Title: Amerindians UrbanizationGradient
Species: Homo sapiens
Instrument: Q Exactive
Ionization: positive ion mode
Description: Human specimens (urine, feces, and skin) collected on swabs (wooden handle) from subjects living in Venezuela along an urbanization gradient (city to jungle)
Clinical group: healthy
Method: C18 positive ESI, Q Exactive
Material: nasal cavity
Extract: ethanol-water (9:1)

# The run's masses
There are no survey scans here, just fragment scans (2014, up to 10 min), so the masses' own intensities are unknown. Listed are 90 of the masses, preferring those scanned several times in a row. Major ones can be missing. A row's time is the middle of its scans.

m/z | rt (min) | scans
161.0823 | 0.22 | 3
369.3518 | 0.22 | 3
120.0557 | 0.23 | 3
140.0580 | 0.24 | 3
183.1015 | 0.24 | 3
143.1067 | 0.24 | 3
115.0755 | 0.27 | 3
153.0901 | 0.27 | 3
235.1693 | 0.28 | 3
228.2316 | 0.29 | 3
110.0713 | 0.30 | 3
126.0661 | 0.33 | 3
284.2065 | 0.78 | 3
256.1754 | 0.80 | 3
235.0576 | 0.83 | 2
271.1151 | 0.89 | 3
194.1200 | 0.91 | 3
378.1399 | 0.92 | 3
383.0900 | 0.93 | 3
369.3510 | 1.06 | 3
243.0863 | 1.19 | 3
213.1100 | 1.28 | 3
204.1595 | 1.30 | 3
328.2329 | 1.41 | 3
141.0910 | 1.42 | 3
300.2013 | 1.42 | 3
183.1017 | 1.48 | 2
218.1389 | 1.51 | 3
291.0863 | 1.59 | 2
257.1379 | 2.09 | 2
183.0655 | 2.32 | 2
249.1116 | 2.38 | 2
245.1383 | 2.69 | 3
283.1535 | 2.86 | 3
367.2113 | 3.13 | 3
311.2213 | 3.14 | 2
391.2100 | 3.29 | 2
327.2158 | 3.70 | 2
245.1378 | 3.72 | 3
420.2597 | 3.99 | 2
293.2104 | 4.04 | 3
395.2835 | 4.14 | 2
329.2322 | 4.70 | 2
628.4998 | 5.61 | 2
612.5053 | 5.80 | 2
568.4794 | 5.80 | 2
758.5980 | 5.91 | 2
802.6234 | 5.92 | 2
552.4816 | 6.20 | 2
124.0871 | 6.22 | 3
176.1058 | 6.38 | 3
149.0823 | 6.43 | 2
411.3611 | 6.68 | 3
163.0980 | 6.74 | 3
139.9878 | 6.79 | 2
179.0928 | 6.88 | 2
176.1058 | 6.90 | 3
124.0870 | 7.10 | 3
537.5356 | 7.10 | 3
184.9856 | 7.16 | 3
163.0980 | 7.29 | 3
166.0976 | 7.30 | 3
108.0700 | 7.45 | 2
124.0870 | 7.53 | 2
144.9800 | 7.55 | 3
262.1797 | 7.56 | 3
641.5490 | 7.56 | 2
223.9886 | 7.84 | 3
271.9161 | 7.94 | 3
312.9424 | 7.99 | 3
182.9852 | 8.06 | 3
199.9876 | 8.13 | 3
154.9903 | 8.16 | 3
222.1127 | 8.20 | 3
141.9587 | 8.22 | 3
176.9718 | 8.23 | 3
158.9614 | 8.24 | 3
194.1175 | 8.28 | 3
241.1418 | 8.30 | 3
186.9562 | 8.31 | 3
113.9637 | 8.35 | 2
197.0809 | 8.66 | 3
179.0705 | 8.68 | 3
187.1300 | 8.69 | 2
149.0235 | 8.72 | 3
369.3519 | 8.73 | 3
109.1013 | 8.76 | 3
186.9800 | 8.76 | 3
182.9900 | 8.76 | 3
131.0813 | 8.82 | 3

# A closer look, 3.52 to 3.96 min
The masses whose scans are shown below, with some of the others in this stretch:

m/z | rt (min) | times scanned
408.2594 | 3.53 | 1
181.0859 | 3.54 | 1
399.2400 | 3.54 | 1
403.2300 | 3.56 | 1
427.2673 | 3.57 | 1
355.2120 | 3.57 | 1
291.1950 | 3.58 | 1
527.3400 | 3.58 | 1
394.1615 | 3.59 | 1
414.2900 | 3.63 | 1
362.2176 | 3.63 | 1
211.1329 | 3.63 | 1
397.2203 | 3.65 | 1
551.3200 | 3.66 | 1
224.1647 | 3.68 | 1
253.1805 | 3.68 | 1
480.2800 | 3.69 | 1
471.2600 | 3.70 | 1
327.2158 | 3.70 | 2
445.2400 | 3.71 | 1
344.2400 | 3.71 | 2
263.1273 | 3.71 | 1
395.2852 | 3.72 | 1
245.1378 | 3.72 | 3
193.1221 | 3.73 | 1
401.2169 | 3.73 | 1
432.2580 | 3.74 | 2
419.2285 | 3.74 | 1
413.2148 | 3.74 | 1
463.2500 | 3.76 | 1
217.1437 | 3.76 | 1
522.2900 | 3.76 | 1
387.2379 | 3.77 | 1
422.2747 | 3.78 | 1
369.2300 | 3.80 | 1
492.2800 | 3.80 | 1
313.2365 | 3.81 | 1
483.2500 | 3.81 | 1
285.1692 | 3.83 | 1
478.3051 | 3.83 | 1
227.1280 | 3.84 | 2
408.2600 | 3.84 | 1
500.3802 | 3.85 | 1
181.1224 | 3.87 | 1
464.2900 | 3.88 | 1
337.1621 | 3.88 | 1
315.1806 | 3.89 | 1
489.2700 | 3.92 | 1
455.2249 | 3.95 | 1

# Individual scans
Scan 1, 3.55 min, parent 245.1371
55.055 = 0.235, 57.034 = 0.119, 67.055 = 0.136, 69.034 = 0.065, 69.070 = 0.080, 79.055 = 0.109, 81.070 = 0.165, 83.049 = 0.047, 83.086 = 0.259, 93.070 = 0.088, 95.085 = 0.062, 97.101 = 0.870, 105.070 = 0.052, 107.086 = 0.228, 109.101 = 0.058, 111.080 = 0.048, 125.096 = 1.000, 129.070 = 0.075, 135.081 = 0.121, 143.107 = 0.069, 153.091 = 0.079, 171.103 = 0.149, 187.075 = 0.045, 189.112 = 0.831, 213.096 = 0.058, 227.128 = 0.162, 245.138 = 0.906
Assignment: Ion formula C12H21O5+; adduct and structure open. Confidence 1.00.
Annotated peaks: 245.138: C12H21O5+ precursor; 227.128: C12H19O4+ loss of H2O; 189.112: C9H17O4+ loss of C3H4O; 171.103: C9H15O3+ loss of C3H6O2; 153.091: C9H13O2+ loss of C3H8O3; 143.107: C8H15O2+; 135.081: C9H11O+; 129.070: C10H9+; 111.080: C7H11O+; 109.101: C8H13+; 107.086: C8H11+; 105.070: C8H9+; 97.101: C7H13+; 95.085: C7H11+; 93.070: C7H9+; 83.086: C6H11+; 83.049: C5H7O+; 81.070: C6H9+; 79.055: C6H7+; 69.070: C5H9+; 69.034: C4H5O+; 67.055: C5H7+; 57.034: C3H5O+; 55.055: C4H7+

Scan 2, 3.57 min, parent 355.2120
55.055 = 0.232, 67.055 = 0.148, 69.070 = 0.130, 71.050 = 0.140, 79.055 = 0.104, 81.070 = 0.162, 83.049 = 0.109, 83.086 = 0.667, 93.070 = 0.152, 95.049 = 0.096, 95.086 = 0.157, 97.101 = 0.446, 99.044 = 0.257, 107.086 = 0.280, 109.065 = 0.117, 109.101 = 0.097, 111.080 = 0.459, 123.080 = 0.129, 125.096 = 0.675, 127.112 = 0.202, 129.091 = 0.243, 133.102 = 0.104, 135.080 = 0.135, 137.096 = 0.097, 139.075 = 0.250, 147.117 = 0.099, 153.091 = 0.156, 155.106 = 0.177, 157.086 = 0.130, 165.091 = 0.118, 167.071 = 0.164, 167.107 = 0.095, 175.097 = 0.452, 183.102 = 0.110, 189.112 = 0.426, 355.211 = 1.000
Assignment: Ion formula probably C19H31O6+. Confidence 0.88.
Annotated peaks: 355.211: C19H31O6+ precursor; 189.112: C9H17O4+; 183.102: C10H15O3+; 175.097: C8H15O4+; 167.107: C10H15O2+; 167.071: C9H11O3+; 165.091: C10H13O2+; 157.086: C8H13O3+; 155.106: C9H15O2+; 153.091: C9H13O2+; 147.117: C11H15+; 139.075: C8H11O2+; 137.096: C9H13O+; 135.080: C9H11O+; 133.102: C10H13+; 129.091: C7H13O2+; 127.112: C8H15O+; 123.080: C8H11O+; 111.080: C7H11O+; 109.101: C8H13+; 109.065: C7H9O+; 107.086: C8H11+; 99.044: C5H7O2+; 97.101: C7H13+; 95.086: C7H11+; 95.049: C6H7O+; 93.070: C7H9+; 83.086: C6H11+; 83.049: C5H7O+; 81.070: C6H9+; 79.055: C6H7+; 71.050: C4H7O+; 69.070: C5H9+; 67.055: C5H7+; 55.055: C4H7+

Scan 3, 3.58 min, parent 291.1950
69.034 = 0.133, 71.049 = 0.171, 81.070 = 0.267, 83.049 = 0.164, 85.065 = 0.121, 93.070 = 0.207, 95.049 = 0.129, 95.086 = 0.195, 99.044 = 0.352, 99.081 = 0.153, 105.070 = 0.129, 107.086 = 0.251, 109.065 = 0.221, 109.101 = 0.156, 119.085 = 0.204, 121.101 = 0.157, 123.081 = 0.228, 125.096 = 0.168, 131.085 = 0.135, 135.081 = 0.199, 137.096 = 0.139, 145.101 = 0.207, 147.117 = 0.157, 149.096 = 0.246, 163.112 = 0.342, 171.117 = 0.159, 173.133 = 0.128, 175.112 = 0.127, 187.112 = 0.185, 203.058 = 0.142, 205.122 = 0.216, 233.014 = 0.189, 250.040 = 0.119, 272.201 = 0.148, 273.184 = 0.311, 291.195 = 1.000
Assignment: Ion formula C18H27O3+; adduct and structure open. Confidence 1.00.
Annotated peaks: 291.195: C18H27O3+ precursor; 273.184: C18H25O2+ loss of H2O; 205.122: C13H17O2+ loss of C5H10O; 187.112: C13H15O+; 175.112: C12H15O+; 173.133: C13H17+; 171.117: C13H15+; 163.112: C11H15O+; 149.096: C10H13O+; 147.117: C11H15+; 145.101: C11H13+; 137.096: C9H13O+; 135.081: C9H11O+; 131.085: C10H11+; 123.081: C8H11O+; 119.085: C9H11+; 109.101: C8H13+; 109.065: C7H9O+; 107.086: C8H11+; 105.070: C8H9+; 99.081: C6H11O+; 99.044: C5H7O2+; 95.086: C7H11+; 95.049: C6H7O+; 93.070: C7H9+; 85.065: C5H9O+; 83.049: C5H7O+; 81.070: C6H9+; 71.049: C4H7O+; 69.034: C4H5O+

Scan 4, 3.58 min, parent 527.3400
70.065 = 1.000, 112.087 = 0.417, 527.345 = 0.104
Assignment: Low-mass fragments fit 112.087 C5H10N3+, 70.065 C4H8N+. Commonly read as 70.065 (proline immonium), though other structures fit. No confident formula. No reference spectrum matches.

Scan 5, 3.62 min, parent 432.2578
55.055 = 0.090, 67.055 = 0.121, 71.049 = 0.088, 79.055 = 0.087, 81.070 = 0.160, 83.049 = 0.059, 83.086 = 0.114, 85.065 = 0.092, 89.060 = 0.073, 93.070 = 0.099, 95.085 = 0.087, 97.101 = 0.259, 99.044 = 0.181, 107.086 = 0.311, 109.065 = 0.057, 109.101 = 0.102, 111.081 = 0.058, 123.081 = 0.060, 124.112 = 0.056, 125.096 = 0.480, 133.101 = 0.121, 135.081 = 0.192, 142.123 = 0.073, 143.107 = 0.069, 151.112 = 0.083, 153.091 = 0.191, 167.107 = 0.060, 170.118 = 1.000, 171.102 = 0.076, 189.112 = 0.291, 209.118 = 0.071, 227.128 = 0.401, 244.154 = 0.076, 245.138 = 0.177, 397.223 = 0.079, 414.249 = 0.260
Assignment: C21H38NO8+; most likely C21H37NO8 as [M+H]+. No structure assigned. Confidence 0.92.
Annotated peaks: 414.249: C21H36NO7+ loss of H2O; 397.223: C21H33O7+ loss of H2O + NH3; 245.138: C12H21O5+; 244.154: C12H22NO4+; 227.128: C12H19O4+; 209.118: C12H17O3+; 189.112: C9H17O4+; 171.102: C9H15O3+; 170.118: C9H16NO2+; 167.107: C10H15O2+; 153.091: C9H13O2+; 151.112: C10H15O+; 143.107: C8H15O2+; 142.123: C8H16NO+; 135.081: C9H11O+; 133.101: C10H13+; 124.112: C8H14N+; 123.081: C8H11O+; 111.081: C7H11O+; 109.101: C8H13+; 109.065: C7H9O+; 107.086: C8H11+; 99.044: C5H7O2+; 97.101: C7H13+; 95.085: C7H11+; 93.070: C7H9+; 89.060: C4H9O2+; 85.065: C5H9O+; 83.086: C6H11+; 83.049: C5H7O+; 81.070: C6H9+; 79.055: C6H7+; 71.049: C4H7O+; 67.055: C5H7+; 55.055: C4H7+

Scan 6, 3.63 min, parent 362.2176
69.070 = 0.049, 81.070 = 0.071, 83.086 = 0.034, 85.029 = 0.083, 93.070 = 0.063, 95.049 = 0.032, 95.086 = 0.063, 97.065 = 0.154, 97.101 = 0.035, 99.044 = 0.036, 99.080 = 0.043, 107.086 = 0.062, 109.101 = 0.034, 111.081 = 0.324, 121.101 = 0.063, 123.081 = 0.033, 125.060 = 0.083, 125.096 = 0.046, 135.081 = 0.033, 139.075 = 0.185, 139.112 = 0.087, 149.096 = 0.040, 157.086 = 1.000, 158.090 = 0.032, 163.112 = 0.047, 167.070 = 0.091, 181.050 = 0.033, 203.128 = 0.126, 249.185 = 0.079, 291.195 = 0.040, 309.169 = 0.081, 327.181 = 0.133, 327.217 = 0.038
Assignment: C17H32NO7+; most likely C17H28O7 as [M+NH4]+. No structure assigned. Confidence 0.97.
Candidates for C17H28O7 [M+NH4]+, with the chance of each: 0.28 Monic acid A, CC(=CC(=O)O)CC1OCC(CC2OC2C(C)C(C)O)C(O)C1O; 0.72 something else
Annotated peaks: 327.181: C17H27O6+ loss of H2O + NH3; 309.169: C17H25O5+ loss of 2 H2O + NH3; 249.185: C16H25O2+; 203.128: C10H19O4+; 167.070: C9H11O3+; 163.112: C11H15O+; 157.086: C8H13O3+; 149.096: C10H13O+; 139.112: C9H15O+; 139.075: C8H11O2+; 125.060: C7H9O2+; 111.081: C7H11O+; 107.086: C8H11+; 99.080: C6H11O+; 97.065: C6H9O+; 95.086: C7H11+; 93.070: C7H9+; 85.029: C4H5O2+; 81.070: C6H9+; 69.070: C5H9+

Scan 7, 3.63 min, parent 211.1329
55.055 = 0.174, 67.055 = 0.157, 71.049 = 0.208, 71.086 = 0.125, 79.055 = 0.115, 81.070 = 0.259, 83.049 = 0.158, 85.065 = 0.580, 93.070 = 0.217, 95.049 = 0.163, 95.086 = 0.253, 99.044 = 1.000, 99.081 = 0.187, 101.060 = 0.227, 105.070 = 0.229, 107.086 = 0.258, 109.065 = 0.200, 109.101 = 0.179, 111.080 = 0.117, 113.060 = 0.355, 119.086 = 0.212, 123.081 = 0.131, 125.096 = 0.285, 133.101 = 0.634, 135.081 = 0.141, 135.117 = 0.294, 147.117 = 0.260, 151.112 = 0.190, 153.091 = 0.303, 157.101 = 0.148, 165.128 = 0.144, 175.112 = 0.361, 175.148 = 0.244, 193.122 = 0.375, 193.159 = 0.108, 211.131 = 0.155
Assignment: Ion formula C12H19O3+; adduct and structure open. Confidence 1.00.
Annotated peaks: 211.131: C12H19O3+ precursor; 193.122: C12H17O2+ loss of H2O; 175.112: C12H15O+ loss of 2 H2O; 165.128: C11H17O+ loss of CH2O2; 157.101: C12H13+ loss of 3 H2O; 153.091: C9H13O2+ loss of C3H6O; 151.112: C10H15O+ loss of C2H4O2; 147.117: C11H15+ loss of CH2O2 + H2O; 135.117: C10H15+ loss of C2H4O3; 135.081: C9H11O+ loss of C3H8O2; 133.101: C10H13+ loss of C2H6O3; 123.081: C8H11O+ loss of C4H8O2; 119.086: C9H11+ loss of C3H8O3; 113.060: C6H9O2+ loss of C6H10O; 111.080: C7H11O+; 109.101: C8H13+; 109.065: C7H9O+; 107.086: C8H11+; 105.070: C8H9+; 101.060: C5H9O2+; 99.081: C6H11O+; 99.044: C5H7O2+; 95.086: C7H11+; 95.049: C6H7O+; 93.070: C7H9+; 85.065: C5H9O+; 83.049: C5H7O+; 81.070: C6H9+; 79.055: C6H7+; 71.086: C5H11+; 71.049: C4H7O+; 67.055: C5H7+; 55.055: C4H7+

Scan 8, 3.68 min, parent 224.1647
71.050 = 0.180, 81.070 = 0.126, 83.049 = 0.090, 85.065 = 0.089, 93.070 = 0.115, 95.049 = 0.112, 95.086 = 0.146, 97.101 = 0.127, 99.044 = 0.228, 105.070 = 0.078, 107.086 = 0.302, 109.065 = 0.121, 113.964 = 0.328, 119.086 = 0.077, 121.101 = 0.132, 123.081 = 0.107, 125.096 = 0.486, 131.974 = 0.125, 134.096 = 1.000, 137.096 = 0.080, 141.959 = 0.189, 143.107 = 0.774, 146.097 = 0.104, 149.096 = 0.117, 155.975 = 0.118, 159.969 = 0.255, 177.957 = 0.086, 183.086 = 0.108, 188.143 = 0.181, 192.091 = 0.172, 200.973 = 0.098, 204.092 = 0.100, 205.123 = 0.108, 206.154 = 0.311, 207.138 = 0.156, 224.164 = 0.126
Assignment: Ion formula C13H22NO2+; adduct and structure open. Confidence 1.00.
Annotated peaks: 224.164: C13H22NO2+ precursor; 207.138: C13H19O2+ loss of NH3; 206.154: C13H20NO+ loss of H2O; 188.143: C13H18N+ loss of 2 H2O; 149.096: C10H13O+ loss of C3H9NO; 143.107: C8H15O2+ loss of C5H7N; 137.096: C9H13O+ loss of C4H9NO; 123.081: C8H11O+; 119.086: C9H11+; 109.065: C7H9O+; 107.086: C8H11+; 105.070: C8H9+; 99.044: C5H7O2+; 97.101: C7H13+; 95.086: C7H11+; 95.049: C6H7O+; 93.070: C7H9+; 85.065: C5H9O+; 83.049: C5H7O+; 81.070: C6H9+; 71.050: C4H7O+

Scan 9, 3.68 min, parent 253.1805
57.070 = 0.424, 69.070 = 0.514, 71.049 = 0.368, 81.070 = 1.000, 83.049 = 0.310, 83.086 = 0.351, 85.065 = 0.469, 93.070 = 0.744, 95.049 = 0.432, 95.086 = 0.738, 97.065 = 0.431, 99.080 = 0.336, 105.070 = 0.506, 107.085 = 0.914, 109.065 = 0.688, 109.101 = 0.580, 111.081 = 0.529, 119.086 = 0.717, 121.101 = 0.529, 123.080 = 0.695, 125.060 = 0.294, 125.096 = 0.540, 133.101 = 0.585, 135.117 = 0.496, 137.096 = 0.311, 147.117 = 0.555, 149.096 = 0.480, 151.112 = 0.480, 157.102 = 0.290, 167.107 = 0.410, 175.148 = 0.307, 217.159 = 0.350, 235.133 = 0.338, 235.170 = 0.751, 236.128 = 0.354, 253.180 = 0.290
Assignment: C15H25O3+; most likely C15H24O3 as [M+H]+. No structure assigned. Confidence 0.79.
Annotated peaks: 253.180: C15H25O3+ precursor; 235.170: C15H23O2+ loss of H2O; 217.159: C15H21O+ loss of 2 H2O; 175.148: C13H19+ loss of C2H6O3; 167.107: C10H15O2+ loss of C5H10O; 157.102: C12H13+; 151.112: C10H15O+; 149.096: C10H13O+; 147.117: C11H15+; 137.096: C9H13O+; 135.117: C10H15+; 133.101: C10H13+; 125.060: C7H9O2+; 123.080: C8H11O+; 119.086: C9H11+; 111.081: C7H11O+; 109.101: C8H13+; 109.065: C7H9O+; 107.085: C8H11+; 105.070: C8H9+; 99.080: C6H11O+; 97.065: C6H9O+; 95.086: C7H11+; 95.049: C6H7O+; 93.070: C7H9+; 85.065: C5H9O+; 83.086: C6H11+; 83.049: C5H7O+; 81.070: C6H9+; 71.049: C4H7O+; 69.070: C5H9+; 57.070: C4H9+

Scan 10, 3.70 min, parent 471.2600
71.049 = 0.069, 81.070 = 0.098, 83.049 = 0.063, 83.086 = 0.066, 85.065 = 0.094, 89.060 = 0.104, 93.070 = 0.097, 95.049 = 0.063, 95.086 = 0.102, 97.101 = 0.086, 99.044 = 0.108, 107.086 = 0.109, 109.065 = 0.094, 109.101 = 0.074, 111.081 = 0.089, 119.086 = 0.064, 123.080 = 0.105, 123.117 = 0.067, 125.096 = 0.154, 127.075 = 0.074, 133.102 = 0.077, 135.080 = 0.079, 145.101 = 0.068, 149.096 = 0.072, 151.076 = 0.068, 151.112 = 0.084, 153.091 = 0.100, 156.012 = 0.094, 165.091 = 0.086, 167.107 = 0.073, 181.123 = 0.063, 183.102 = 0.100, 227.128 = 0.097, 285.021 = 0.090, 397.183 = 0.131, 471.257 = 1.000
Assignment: Ion formula probably C24H39O9+. This scan alone may not settle the call. Confidence 0.73.
Annotated peaks: 471.257: C24H39O9+ precursor; 227.128: C12H19O4+; 183.102: C10H15O3+; 181.123: C11H17O2+; 167.107: C10H15O2+; 165.091: C10H13O2+; 153.091: C9H13O2+; 151.112: C10H15O+; 151.076: C9H11O2+; 149.096: C10H13O+; 145.101: C11H13+; 135.080: C9H11O+; 133.102: C10H13+; 127.075: C7H11O2+; 123.117: C9H15+; 123.080: C8H11O+; 119.086: C9H11+; 111.081: C7H11O+; 109.101: C8H13+; 109.065: C7H9O+; 107.086: C8H11+; 99.044: C5H7O2+; 97.101: C7H13+; 95.086: C7H11+; 95.049: C6H7O+; 93.070: C7H9+; 89.060: C4H9O2+; 85.065: C5H9O+; 83.086: C6H11+; 83.049: C5H7O+; 81.070: C6H9+; 71.049: C4H7O+

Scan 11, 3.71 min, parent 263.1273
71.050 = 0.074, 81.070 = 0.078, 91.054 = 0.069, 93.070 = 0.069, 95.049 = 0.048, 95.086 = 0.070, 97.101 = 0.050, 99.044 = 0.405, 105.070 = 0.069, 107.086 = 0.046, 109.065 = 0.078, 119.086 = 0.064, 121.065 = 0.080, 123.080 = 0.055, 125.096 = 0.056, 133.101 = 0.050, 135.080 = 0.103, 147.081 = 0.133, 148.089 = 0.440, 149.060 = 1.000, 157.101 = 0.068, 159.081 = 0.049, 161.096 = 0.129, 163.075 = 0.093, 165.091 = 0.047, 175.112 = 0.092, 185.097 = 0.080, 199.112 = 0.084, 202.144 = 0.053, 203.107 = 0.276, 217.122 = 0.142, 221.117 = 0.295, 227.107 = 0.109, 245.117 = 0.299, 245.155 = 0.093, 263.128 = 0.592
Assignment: Ion formula C15H19O4+; adduct and structure open. Confidence 1.00.
Annotated peaks: 263.128: C15H19O4+ precursor; 245.117: C15H17O3+ loss of H2O; 227.107: C15H15O2+ loss of 2 H2O; 221.117: C13H17O3+ loss of C2H2O; 217.122: C14H17O2+ loss of CH2O2; 203.107: C13H15O2+ loss of C2H4O2; 199.112: C14H15O+ loss of CH2O2 + H2O; 185.097: C13H13O+ loss of C2H6O3; 175.112: C12H15O+ loss of C3H4O3; 165.091: C10H13O2+ loss of C5H6O2; 163.075: C10H11O2+; 161.096: C11H13O+; 159.081: C11H11O+; 157.101: C12H13+; 149.060: C9H9O2+; 148.089: C10H12O+•; 147.081: C10H11O+; 135.080: C9H11O+; 133.101: C10H13+; 123.080: C8H11O+; 121.065: C8H9O+; 119.086: C9H11+; 109.065: C7H9O+; 107.086: C8H11+; 105.070: C8H9+; 99.044: C5H7O2+; 97.101: C7H13+; 95.086: C7H11+; 95.049: C6H7O+; 93.070: C7H9+; 91.054: C7H7+; 81.070: C6H9+; 71.050: C4H7O+

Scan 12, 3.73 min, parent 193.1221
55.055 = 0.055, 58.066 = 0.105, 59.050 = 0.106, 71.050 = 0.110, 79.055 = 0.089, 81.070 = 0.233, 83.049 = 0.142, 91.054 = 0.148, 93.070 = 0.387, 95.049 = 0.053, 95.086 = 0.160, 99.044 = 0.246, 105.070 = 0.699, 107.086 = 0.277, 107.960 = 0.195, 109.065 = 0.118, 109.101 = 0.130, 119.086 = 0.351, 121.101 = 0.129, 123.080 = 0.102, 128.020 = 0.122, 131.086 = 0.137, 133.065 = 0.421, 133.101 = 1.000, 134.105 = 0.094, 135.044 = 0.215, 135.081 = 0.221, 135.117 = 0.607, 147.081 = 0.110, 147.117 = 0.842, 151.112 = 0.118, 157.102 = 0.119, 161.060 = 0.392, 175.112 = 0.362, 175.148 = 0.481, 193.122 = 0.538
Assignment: Ion formula C12H17O2+; adduct and structure open. Confidence 1.00.
Annotated peaks: 193.122: C12H17O2+ precursor; 175.112: C12H15O+ loss of H2O; 157.102: C12H13+ loss of 2 H2O; 151.112: C10H15O+ loss of C2H2O; 147.117: C11H15+ loss of CH2O2; 147.081: C10H11O+ loss of C2H6O; 135.117: C10H15+ loss of C2H2O2; 135.081: C9H11O+ loss of C3H6O; 135.044: C8H7O2+ loss of C4H10; 133.101: C10H13+ loss of C2H4O2; 133.065: C9H9O+ loss of C3H8O; 131.086: C10H11+ loss of C2H6O2; 123.080: C8H11O+ loss of C4H6O; 119.086: C9H11+ loss of C3H6O2; 109.101: C8H13+ loss of C4H4O2; 109.065: C7H9O+ loss of C5H8O; 107.086: C8H11+ loss of C4H6O2; 105.070: C8H9+ loss of C4H8O2; 99.044: C5H7O2+ loss of C7H10; 95.086: C7H11+ loss of C5H6O2; 95.049: C6H7O+ loss of C6H10O; 93.070: C7H9+; 91.054: C7H7+; 83.049: C5H7O+; 81.070: C6H9+; 79.055: C6H7+; 71.050: C4H7O+; 59.050: C3H7O+; 55.055: C4H7+

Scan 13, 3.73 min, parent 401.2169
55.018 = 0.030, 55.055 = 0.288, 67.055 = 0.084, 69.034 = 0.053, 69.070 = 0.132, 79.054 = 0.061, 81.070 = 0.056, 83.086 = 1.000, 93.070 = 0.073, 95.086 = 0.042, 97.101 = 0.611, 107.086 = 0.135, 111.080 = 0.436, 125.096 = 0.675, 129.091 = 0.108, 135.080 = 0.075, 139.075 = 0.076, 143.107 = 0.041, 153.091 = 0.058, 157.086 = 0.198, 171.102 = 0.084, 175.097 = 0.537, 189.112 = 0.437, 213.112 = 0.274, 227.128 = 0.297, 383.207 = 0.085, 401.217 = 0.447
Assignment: Ion formula probably C20H33O8+. Confidence 0.70.
Annotated peaks: 401.217: C20H33O8+ precursor; 383.207: C20H31O7+ loss of H2O; 227.128: C12H19O4+; 213.112: C11H17O4+; 189.112: C9H17O4+; 175.097: C8H15O4+; 171.102: C9H15O3+; 157.086: C8H13O3+; 153.091: C9H13O2+; 143.107: C8H15O2+; 139.075: C8H11O2+; 135.080: C9H11O+; 129.091: C7H13O2+; 111.080: C7H11O+; 107.086: C8H11+; 97.101: C7H13+; 95.086: C7H11+; 93.070: C7H9+; 83.086: C6H11+; 81.070: C6H9+; 79.054: C6H7+; 69.070: C5H9+; 69.034: C4H5O+; 67.055: C5H7+; 55.055: C4H7+

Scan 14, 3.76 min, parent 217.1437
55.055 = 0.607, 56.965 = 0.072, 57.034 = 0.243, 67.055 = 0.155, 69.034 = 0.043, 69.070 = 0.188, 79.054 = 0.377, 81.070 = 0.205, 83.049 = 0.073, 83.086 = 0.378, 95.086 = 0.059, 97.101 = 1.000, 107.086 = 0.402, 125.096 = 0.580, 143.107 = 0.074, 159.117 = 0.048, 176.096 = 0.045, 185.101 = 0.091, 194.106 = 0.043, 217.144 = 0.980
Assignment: Ion formula C11H21O4+; adduct and structure open. May be an in-source fragment. Confidence 1.00.
Annotated peaks: 217.144: C11H21O4+ precursor; 143.107: C8H15O2+ loss of C3H6O2; 107.086: C8H11+; 97.101: C7H13+; 95.086: C7H11+; 83.086: C6H11+; 83.049: C5H7O+; 81.070: C6H9+; 79.054: C6H7+; 69.070: C5H9+; 69.034: C4H5O+; 67.055: C5H7+; 57.034: C3H5O+; 55.055: C4H7+

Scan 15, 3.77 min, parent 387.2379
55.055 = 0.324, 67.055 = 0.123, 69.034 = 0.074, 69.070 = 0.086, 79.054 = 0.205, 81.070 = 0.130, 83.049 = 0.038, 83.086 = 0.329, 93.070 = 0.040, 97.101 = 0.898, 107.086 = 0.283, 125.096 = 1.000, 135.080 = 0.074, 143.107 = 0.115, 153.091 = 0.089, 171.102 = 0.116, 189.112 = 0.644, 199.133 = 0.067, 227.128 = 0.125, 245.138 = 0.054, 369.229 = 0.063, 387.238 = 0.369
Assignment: Ion formula C20H35O7+; adduct and structure open. Confidence 1.00.
Annotated peaks: 387.238: C20H35O7+ precursor; 369.229: C20H33O6+ loss of H2O; 245.138: C12H21O5+; 227.128: C12H19O4+; 199.133: C11H19O3+; 189.112: C9H17O4+; 171.102: C9H15O3+; 153.091: C9H13O2+; 143.107: C8H15O2+; 135.080: C9H11O+; 107.086: C8H11+; 97.101: C7H13+; 83.086: C6H11+; 81.070: C6H9+; 79.054: C6H7+; 69.070: C5H9+; 69.034: C4H5O+; 67.055: C5H7+; 55.055: C4H7+

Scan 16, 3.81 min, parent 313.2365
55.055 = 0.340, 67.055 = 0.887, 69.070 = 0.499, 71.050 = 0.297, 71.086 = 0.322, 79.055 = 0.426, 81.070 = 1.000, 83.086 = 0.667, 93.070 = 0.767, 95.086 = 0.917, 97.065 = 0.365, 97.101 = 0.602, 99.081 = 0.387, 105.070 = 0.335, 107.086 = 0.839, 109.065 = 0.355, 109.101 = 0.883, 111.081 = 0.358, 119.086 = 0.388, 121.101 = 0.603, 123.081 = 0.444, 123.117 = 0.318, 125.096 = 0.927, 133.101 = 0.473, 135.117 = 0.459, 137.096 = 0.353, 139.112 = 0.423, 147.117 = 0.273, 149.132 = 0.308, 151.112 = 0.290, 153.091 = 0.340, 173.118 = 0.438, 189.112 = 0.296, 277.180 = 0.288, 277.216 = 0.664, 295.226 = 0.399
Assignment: Ion formula C18H33O4+; adduct and structure open. Confidence 1.00.
Annotated peaks: 295.226: C18H31O3+ loss of H2O; 277.216: C18H29O2+ loss of 2 H2O; 189.112: C9H17O4+; 173.118: C9H17O3+; 153.091: C9H13O2+; 151.112: C10H15O+; 149.132: C11H17+; 147.117: C11H15+; 139.112: C9H15O+; 137.096: C9H13O+; 135.117: C10H15+; 133.101: C10H13+; 123.117: C9H15+; 123.081: C8H11O+; 119.086: C9H11+; 111.081: C7H11O+; 109.101: C8H13+; 109.065: C7H9O+; 107.086: C8H11+; 105.070: C8H9+; 99.081: C6H11O+; 97.101: C7H13+; 97.065: C6H9O+; 95.086: C7H11+; 93.070: C7H9+; 83.086: C6H11+; 81.070: C6H9+; 79.055: C6H7+; 71.086: C5H11+; 71.050: C4H7O+; 69.070: C5H9+; 67.055: C5H7+; 55.055: C4H7+

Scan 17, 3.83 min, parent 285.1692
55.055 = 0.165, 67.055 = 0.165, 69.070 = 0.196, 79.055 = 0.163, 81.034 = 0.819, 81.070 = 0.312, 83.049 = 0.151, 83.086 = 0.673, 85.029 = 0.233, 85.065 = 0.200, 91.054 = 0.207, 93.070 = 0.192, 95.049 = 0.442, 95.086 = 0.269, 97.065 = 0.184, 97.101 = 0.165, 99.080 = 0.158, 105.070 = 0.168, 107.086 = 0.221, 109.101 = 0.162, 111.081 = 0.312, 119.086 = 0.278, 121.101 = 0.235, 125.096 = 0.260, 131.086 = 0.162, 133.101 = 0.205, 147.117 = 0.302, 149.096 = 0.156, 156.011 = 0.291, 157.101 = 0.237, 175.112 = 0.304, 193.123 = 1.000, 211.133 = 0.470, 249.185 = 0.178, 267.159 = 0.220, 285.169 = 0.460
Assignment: Ion formula C15H25O5+; adduct and structure open. Confidence 1.00.
Annotated peaks: 285.169: C15H25O5+ precursor; 267.159: C15H23O4+ loss of H2O; 211.133: C12H19O3+ loss of C3H6O2; 193.123: C12H17O2+ loss of C3H8O3; 175.112: C12H15O+; 157.101: C12H13+; 149.096: C10H13O+; 147.117: C11H15+; 133.101: C10H13+; 131.086: C10H11+; 119.086: C9H11+; 111.081: C7H11O+; 109.101: C8H13+; 107.086: C8H11+; 105.070: C8H9+; 99.080: C6H11O+; 97.101: C7H13+; 97.065: C6H9O+; 95.086: C7H11+; 95.049: C6H7O+; 93.070: C7H9+; 91.054: C7H7+; 85.065: C5H9O+; 85.029: C4H5O2+; 83.086: C6H11+; 83.049: C5H7O+; 81.070: C6H9+; 81.034: C5H5O+; 79.055: C6H7+; 69.070: C5H9+; 67.055: C5H7+; 55.055: C4H7+

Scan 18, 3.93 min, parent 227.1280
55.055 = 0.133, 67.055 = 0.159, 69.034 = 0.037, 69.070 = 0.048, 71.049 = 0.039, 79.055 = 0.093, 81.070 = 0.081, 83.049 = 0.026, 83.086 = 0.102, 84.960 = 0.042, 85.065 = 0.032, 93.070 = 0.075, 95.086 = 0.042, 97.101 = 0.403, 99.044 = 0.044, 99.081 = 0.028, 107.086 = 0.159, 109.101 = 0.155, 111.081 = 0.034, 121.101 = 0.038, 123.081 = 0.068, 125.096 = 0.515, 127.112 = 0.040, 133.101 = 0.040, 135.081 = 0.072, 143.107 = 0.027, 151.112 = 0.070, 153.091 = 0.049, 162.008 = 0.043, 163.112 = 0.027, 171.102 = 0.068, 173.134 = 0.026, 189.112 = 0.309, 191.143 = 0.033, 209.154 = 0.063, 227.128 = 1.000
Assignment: Ion formula C12H19O4+; adduct and structure open. May be an in-source fragment. Confidence 1.00.
Annotated peaks: 227.128: C12H19O4+ precursor; 189.112: C9H17O4+ loss of C3H2; 171.102: C9H15O3+ loss of C3H4O; 163.112: C11H15O+ loss of CH2O2 + H2O; 153.091: C9H13O2+ loss of C3H6O2; 151.112: C10H15O+ loss of C2H4O3; 143.107: C8H15O2+ loss of C4H4O2; 135.081: C9H11O+ loss of C3H8O3; 133.101: C10H13+ loss of C2H6O4; 127.112: C8H15O+; 123.081: C8H11O+; 111.081: C7H11O+; 109.101: C8H13+; 107.086: C8H11+; 99.081: C6H11O+; 99.044: C5H7O2+; 97.101: C7H13+; 95.086: C7H11+; 93.070: C7H9+; 85.065: C5H9O+; 83.086: C6H11+; 83.049: C5H7O+; 81.070: C6H9+; 79.055: C6H7+; 71.049: C4H7O+; 69.070: C5H9+; 69.034: C4H5O+; 67.055: C5H7+; 55.055: C4H7+

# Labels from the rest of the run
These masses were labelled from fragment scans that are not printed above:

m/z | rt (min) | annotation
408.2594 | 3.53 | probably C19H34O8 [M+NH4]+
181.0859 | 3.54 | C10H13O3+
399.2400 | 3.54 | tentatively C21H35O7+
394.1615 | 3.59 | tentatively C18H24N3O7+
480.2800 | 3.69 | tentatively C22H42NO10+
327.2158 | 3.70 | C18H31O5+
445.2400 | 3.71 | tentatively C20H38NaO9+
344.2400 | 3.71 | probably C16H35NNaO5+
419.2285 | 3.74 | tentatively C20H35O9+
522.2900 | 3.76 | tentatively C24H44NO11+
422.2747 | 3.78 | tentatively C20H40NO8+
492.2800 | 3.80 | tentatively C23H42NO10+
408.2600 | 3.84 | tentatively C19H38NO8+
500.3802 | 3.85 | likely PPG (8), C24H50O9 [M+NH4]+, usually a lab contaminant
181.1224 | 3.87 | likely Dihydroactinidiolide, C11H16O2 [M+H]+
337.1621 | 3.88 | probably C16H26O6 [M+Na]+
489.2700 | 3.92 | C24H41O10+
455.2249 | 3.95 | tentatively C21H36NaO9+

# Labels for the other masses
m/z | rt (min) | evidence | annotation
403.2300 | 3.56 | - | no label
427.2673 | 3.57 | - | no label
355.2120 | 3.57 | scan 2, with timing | probably [M+H-2H2O]+ of the molecule that gives 408.2594 (C19H34O8)
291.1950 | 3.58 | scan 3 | C18H27O3+
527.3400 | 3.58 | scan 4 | no label
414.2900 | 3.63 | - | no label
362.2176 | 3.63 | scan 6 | probably C17H28O7 [M+NH4]+
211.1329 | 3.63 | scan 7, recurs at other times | C12H19O3+ (perhaps background, or a peak's tail)
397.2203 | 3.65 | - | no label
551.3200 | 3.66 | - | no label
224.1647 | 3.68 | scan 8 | C13H22NO2+
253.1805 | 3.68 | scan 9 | probably C15H24O3 [M+H]+
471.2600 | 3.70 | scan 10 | tentatively C24H39O9+
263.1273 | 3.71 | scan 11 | C15H19O4+
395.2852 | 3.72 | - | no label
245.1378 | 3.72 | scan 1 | C12H21O5+
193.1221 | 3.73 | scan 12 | C12H17O2+
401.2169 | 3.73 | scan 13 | tentatively C20H33O8+
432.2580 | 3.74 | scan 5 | probably C21H37NO8 [M+H]+
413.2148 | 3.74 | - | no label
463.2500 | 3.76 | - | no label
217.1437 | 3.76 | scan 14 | C11H21O4+
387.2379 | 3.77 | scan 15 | C20H35O7+
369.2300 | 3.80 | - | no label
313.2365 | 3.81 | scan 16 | C18H33O4+
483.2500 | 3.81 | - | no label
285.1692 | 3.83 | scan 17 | C15H25O5+
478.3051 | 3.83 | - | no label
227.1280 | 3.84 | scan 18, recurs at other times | C12H19O4+ (perhaps background, or a peak's tail)
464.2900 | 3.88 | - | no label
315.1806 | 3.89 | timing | probably [M+H]+ of the molecule that gives 337.1621 (C16H26O6)

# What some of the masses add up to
- At 3.53 min, 2 masses probably come from one molecule, C19H34O8: 408.2594 [M+NH4]+ and 355.2120 [M+H-2H2O]+.
- At 3.88 min, 2 masses probably come from one molecule, C16H26O6: 337.1621 [M+Na]+ and 315.1806 [M+H]+.